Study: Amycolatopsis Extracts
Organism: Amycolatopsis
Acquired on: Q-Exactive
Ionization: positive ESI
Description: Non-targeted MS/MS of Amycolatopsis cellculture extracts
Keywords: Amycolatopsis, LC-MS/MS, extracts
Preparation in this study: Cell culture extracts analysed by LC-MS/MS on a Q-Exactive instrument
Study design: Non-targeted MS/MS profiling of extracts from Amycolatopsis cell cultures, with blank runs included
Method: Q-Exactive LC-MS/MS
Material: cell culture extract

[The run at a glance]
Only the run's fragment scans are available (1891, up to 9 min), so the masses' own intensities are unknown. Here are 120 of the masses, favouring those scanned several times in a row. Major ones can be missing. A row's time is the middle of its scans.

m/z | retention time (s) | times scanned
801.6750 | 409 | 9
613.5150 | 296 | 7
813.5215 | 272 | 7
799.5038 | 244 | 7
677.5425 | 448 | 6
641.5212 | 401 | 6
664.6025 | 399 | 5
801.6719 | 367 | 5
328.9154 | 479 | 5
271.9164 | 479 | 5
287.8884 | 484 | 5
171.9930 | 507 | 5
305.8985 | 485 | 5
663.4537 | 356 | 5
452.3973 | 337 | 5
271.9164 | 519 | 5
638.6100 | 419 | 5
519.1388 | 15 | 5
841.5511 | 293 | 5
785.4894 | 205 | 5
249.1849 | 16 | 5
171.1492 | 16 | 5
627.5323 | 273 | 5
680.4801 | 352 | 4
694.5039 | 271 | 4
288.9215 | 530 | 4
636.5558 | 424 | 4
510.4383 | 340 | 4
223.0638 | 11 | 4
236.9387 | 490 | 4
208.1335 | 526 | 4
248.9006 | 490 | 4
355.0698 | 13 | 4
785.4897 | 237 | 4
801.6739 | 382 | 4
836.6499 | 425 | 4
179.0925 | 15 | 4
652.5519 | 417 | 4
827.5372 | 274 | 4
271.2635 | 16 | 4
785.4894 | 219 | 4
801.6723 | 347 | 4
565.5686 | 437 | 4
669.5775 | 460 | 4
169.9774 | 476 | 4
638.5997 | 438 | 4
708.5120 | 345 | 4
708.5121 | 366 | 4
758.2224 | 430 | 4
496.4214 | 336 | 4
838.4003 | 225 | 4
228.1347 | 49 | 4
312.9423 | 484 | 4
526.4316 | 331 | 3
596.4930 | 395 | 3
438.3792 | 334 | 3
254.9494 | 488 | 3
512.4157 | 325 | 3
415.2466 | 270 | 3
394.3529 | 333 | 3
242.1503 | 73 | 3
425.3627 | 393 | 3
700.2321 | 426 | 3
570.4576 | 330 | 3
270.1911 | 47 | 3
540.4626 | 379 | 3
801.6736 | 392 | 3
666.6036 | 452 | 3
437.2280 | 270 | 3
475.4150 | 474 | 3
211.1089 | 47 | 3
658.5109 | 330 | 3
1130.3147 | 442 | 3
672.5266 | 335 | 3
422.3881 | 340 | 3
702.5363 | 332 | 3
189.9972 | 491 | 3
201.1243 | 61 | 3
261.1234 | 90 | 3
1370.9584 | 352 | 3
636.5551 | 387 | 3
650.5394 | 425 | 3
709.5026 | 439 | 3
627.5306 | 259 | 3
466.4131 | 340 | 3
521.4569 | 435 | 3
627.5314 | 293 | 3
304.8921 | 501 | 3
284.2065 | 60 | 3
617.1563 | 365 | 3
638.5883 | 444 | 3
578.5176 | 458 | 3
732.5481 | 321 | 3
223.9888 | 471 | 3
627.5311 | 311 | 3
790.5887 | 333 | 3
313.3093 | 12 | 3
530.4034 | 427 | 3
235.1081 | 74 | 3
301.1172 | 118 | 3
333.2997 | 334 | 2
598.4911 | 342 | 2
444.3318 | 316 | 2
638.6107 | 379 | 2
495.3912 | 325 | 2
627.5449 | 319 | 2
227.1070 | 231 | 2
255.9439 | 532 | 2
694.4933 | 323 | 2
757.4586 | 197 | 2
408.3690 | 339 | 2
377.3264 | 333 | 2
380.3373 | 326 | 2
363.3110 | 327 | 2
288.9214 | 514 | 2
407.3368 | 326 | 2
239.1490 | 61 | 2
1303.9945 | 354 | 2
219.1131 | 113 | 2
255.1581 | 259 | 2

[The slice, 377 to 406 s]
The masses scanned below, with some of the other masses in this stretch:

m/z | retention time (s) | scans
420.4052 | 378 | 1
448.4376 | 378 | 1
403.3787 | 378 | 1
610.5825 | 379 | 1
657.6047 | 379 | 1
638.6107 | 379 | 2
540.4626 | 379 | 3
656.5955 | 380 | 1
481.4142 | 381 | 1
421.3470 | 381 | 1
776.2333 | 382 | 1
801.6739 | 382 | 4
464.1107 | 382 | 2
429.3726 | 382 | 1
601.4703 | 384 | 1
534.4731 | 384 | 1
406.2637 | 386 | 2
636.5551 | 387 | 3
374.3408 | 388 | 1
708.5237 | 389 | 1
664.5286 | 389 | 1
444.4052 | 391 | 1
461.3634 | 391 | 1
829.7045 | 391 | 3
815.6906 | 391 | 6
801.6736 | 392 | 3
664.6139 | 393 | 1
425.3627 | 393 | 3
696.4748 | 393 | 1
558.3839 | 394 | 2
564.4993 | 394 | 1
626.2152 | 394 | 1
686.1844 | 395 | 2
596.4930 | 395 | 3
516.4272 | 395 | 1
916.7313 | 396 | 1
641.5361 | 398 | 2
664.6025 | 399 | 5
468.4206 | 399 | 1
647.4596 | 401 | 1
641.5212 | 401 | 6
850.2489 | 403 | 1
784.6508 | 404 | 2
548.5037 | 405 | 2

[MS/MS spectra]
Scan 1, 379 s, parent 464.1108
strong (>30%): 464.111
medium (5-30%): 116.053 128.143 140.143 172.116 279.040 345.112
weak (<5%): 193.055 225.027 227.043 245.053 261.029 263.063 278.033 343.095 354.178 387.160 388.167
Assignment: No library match. No confident formula. By mass alone: 140.143 C9H18N+, 128.143 C8H18N+.

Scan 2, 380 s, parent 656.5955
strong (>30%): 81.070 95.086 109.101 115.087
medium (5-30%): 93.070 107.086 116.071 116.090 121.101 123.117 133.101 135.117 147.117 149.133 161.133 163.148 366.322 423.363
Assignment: Likely formula C43H74O3 ([M+NH4]+, ion C43H78NO3+).
Peak formulas, by exact mass:
  163.148 = C12H19+
  161.133 = C12H17+
  149.133 = C11H17+
  147.117 = C11H15+
  135.117 = C10H15+
  133.101 = C10H13+
  123.117 = C9H15+
  121.101 = C9H13+
  109.101 = C8H13+
  107.086 = C8H11+
  95.086 = C7H11+
  93.070 = C7H9+
  81.070 = C6H9+

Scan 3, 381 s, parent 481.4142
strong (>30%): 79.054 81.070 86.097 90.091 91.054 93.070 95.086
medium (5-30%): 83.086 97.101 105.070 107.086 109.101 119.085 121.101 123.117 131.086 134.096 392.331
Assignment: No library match. Candidate ion formulas, none certain: C32H53N2O+ 0.47. By mass alone: 134.096 C9H12N+, 131.086 C10H11+, 123.117 C9H15+, 121.101 C9H13+, 119.085 C9H11+, 109.101 C8H13+, 107.086 C8H11+, 105.070 C8H9+, 97.101 C7H13+, 95.086 C7H11+, 93.070 C7H9+, 91.054 C7H7+, 90.091 C4H12NO+, 86.097 C5H12N+, 83.086 C6H11+, 81.070 C6H9+, 79.054 C6H7+. Commonly read as 91.054 (benzyl or tropylium), 86.097 (leucine or isoleucine immonium), though other structures fit.

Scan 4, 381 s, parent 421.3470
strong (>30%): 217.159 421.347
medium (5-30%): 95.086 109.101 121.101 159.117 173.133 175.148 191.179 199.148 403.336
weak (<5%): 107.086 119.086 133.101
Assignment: Composition C30H45O+; not identified further.
Peak formulas, by exact mass:
  421.347 = C30H45O+ (precursor)
  403.336 = C30H43+ loss of H2O
  217.159 = C15H21O+
  199.148 = C15H19+
  191.179 = C14H23+
  175.148 = C13H19+
  173.133 = C13H17+
  159.117 = C12H15+
  133.101 = C10H13+
  121.101 = C9H13+
  119.086 = C9H11+
  109.101 = C8H13+
  107.086 = C8H11+
  95.086 = C7H11+

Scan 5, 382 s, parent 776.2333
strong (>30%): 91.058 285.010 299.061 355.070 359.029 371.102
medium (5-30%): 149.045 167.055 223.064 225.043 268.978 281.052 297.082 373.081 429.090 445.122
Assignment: Likely siloxane background ion.

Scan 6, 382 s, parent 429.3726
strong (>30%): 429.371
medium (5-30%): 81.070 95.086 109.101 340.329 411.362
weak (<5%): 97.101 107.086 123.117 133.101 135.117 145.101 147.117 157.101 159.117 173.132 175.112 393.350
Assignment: Likely formula C29H48O2 ([M+H]+, ion C29H49O2+).
Possible structures for C29H48O2 [M+H]+ (probability):
  CCC(CCC(C)C1CCC2C3C(=O)C=C4CC(O)CCC4(C)C3CCC12C)C(C)C 0.46
  Stigmastane-3,6-dione, CCC(CCC(C)C1CCC2C3CC(=O)C4CC(=O)CCC4(C)C3CCC12C)C(C)C 0.08
  CCC(CCC(C)C1CCC2C3C(C=O)=C4CC(O)CCC4(C)C3CCC12C)C(C)C 0.04
  CCC(CCC(C)C1CCC2C3C(=O)C(=O)C4CCCCC4(C)C3CCC12C)C(C)C 0.03
  none of these 0.39
Peak formulas, by exact mass:
  429.371 = C29H49O2+ (precursor)
  411.362 = C29H47O+ loss of H2O
  393.350 = C29H45+ loss of 2 H2O
  175.112 = C12H15O+
  173.132 = C13H17+
  159.117 = C12H15+
  157.101 = C12H13+
  147.117 = C11H15+
  145.101 = C11H13+
  135.117 = C10H15+
  133.101 = C10H13+
  123.117 = C9H15+
  109.101 = C8H13+
  107.086 = C8H11+
  97.101 = C7H13+
  95.086 = C7H11+
  81.070 = C6H9+

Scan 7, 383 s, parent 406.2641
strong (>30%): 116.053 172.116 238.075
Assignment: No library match. No confident formula.

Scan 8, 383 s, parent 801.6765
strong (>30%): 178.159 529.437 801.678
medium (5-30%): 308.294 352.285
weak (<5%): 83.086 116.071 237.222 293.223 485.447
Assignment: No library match. No confident formula. By mass alone: 116.071 C5H10NO2+, 83.086 C6H11+.

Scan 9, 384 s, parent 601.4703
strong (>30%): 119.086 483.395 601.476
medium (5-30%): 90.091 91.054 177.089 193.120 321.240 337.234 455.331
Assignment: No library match. No confident formula. By mass alone: 119.086 C9H11+, 91.054 C7H7+, 90.091 C4H12NO+. Commonly read as 91.054 (benzyl or tropylium), though other structures fit.

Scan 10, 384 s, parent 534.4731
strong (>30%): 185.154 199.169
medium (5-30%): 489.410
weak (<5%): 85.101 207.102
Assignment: Level 4: C30H60O6 | [M+NH4]+.
Peak formulas, by exact mass:
  199.169 = C12H23O2+
  185.154 = C11H21O2+
  85.101 = C6H13+

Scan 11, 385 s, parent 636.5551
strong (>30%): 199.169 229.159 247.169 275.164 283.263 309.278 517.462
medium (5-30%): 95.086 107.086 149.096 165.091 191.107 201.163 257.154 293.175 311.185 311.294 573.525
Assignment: Best ion formula, uncertain: C39H74NO5+. A better scan would help confirm this.
Peak formulas, by exact mass:
  573.525 = C38H69O3+ loss of CH5NO2
  517.462 = C34H61O3+
  311.294 = C20H39O2+
  311.185 = C17H27O5+
  309.278 = C20H37O2+
  293.175 = C17H25O4+
  283.263 = C18H35O2+
  275.164 = C17H23O3+
  257.154 = C17H21O2+
  247.169 = C16H23O2+
  229.159 = C16H21O+
  201.163 = C15H21+
  199.169 = C12H23O2+
  191.107 = C12H15O2+
  165.091 = C10H13O2+
  149.096 = C10H13O+
  107.086 = C8H11+
  95.086 = C7H11+

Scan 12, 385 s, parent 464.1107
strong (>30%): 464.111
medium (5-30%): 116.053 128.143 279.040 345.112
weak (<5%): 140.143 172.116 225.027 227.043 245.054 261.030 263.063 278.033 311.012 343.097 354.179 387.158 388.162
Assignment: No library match. No confident formula. By mass alone: 140.143 C9H18N+, 128.143 C8H18N+.

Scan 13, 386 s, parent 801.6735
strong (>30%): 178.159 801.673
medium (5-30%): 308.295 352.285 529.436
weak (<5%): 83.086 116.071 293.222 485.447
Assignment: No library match. No confident formula. By mass alone: 116.071 C5H10NO2+, 83.086 C6H11+.

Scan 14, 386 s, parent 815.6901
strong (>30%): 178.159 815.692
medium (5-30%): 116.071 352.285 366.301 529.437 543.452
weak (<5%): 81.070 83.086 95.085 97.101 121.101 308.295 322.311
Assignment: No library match. No confident formula. By mass alone: 116.071 C5H10NO2+, 83.086 C6H11+.

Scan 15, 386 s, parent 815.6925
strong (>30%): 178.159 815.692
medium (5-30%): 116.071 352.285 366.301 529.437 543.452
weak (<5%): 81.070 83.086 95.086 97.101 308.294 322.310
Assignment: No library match. No confident formula. By mass alone: 116.071 C5H10NO2+, 83.086 C6H11+.

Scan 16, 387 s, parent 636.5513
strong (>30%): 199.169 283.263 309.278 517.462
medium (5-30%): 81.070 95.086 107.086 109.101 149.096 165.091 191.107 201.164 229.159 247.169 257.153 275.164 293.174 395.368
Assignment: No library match. No confident formula. By mass alone: 109.101 C8H13+, 107.086 C8H11+, 95.086 C7H11+, 81.070 C6H9+.

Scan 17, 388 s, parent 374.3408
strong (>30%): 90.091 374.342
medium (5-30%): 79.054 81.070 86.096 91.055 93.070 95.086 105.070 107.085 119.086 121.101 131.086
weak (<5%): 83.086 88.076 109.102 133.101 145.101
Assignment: Best ion formula, uncertain: C25H44NO+.
Peak formulas, by exact mass:
  374.342 = C25H44NO+ (precursor)
  145.101 = C11H13+
  133.101 = C10H13+
  131.086 = C10H11+
  121.101 = C9H13+
  119.086 = C9H11+
  109.102 = C8H13+
  107.085 = C8H11+
  105.070 = C8H9+
  95.086 = C7H11+
  93.070 = C7H9+
  91.055 = C7H7+
  90.091 = C4H12NO+
  88.076 = C4H10NO+
  86.096 = C5H12N+
  83.086 = C6H11+
  81.070 = C6H9+
  79.054 = C6H7+

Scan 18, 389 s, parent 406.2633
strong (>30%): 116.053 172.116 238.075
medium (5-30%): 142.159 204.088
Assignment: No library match. No confident formula. By mass alone: 142.159 C9H20N+.

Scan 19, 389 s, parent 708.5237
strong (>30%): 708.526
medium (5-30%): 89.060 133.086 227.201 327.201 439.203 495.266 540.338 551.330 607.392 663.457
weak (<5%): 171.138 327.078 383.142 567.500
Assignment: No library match. Candidate ion formulas, none certain: C37H74NO11+ 0.30. By mass alone: 89.060 C4H9O2+. Commonly read as 89.060 (polyethylene glycol unit), though other structures fit.

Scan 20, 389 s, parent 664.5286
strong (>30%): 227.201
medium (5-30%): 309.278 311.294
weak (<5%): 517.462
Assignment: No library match. Candidate ion formulas, none certain: C36H75NO7P+ 0.51; C43H70NO4+ 0.12. Top candidate: [M+H]+ of C36H74NO7P. If C36H75NO7P+: fragment formulas: 517.462 C34H61O3+, 311.294 C20H39O2+, 309.278 C20H37O2+, 227.201 C14H27O2+.

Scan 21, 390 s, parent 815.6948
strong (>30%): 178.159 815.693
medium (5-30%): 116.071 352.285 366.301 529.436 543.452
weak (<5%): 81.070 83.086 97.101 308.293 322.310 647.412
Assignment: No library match. No confident formula. By mass alone: 116.071 C5H10NO2+, 97.101 C7H13+, 83.086 C6H11+.

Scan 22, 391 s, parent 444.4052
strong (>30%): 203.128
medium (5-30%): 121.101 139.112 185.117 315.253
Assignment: Composition C26H54NO4+; not identified further. Likely class: Fatty Acyls.
Peak formulas, by exact mass:
  315.253 = C18H35O4+
  203.128 = C10H19O4+
  185.117 = C10H17O3+
  139.112 = C9H15O+
  121.101 = C9H13+

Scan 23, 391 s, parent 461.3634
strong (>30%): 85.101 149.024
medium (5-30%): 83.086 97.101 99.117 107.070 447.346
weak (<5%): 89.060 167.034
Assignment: Likely formula C29H48O4 ([M+H]+, ion C29H49O4+).
Peak formulas, by exact mass:
  447.346 = C28H47O4+ loss of CH2
  167.034 = C8H7O4+
  149.024 = C8H5O3+
  107.070 = C4H11O3+
  99.117 = C7H15+
  97.101 = C7H13+
  85.101 = C6H13+
  83.086 = C6H11+

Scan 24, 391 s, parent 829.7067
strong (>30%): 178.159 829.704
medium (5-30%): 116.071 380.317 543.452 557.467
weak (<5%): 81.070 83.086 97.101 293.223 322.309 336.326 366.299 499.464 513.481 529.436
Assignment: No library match. No confident formula. By mass alone: 116.071 C5H10NO2+, 97.101 C7H13+, 83.086 C6H11+.

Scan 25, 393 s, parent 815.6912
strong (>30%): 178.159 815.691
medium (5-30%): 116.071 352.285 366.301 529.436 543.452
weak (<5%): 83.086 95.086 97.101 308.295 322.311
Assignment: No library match. No confident formula. By mass alone: 116.071 C5H10NO2+, 97.101 C7H13+, 83.086 C6H11+.

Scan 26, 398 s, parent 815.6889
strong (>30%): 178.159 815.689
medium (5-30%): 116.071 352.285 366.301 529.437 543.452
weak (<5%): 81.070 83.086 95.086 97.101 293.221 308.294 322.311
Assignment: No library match. No confident formula. By mass alone: 116.071 C5H10NO2+, 97.101 C7H13+, 83.086 C6H11+.

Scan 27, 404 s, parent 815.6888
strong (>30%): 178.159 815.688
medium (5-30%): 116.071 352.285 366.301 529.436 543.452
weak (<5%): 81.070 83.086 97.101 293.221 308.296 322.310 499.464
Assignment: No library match. No confident formula. By mass alone: 116.071 C5H10NO2+, 83.086 C6H11+.

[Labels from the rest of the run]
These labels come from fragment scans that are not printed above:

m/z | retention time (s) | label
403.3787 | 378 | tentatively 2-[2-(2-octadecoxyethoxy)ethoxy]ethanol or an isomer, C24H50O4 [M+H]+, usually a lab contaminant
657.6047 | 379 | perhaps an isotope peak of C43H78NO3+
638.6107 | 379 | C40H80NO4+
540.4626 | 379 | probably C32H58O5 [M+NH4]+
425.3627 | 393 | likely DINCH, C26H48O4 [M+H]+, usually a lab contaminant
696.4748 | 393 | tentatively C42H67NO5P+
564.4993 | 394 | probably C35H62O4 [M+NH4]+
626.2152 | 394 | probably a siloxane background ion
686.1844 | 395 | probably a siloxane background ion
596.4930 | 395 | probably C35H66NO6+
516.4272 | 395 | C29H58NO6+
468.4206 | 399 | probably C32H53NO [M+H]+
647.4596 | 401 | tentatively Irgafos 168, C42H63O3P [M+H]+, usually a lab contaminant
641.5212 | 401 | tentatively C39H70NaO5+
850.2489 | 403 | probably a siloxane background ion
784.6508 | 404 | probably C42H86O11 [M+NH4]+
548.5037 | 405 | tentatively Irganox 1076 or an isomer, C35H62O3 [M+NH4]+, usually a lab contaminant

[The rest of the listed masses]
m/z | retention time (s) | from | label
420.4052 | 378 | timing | probably [M+NH4]+ of the molecule that gives 403.3787 (tentatively 2-[2-(2-octadecoxyethoxy)ethoxy]ethanol or an isomer), usually a lab contaminant
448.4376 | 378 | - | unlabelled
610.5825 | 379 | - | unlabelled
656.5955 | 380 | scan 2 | probably C43H74O3 [M+NH4]+
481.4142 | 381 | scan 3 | unlabelled
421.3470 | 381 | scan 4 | C30H45O+
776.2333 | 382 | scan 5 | probably a siloxane background ion
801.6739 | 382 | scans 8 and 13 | unlabelled
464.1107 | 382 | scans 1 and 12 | unlabelled
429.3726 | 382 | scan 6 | probably C29H48O2 [M+H]+
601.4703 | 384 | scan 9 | unlabelled
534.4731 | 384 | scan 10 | probably C30H60O6 [M+NH4]+
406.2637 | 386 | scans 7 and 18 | unlabelled
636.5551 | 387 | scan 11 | tentatively C39H74NO5+
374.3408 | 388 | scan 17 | tentatively C25H44NO+
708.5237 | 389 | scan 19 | unlabelled
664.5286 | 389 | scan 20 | unlabelled
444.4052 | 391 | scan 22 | C26H54NO4+
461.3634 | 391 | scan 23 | probably C29H48O4 [M+H]+
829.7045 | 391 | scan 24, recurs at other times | unlabelled (perhaps background, or a peak's tail)
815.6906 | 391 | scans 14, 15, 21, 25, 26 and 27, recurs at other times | unlabelled (perhaps background, or a peak's tail)
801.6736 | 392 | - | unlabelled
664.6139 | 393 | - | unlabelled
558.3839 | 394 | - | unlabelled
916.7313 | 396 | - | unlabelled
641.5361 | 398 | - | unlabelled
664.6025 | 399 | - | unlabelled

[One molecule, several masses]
- At 378 s, 2 masses probably come from one molecule, tentatively 2-[2-(2-octadecoxyethoxy)ethoxy]ethanol or an isomer (C24H50O4), usually a lab contaminant: 403.3787 [M+H]+ and 420.4052 [M+NH4]+.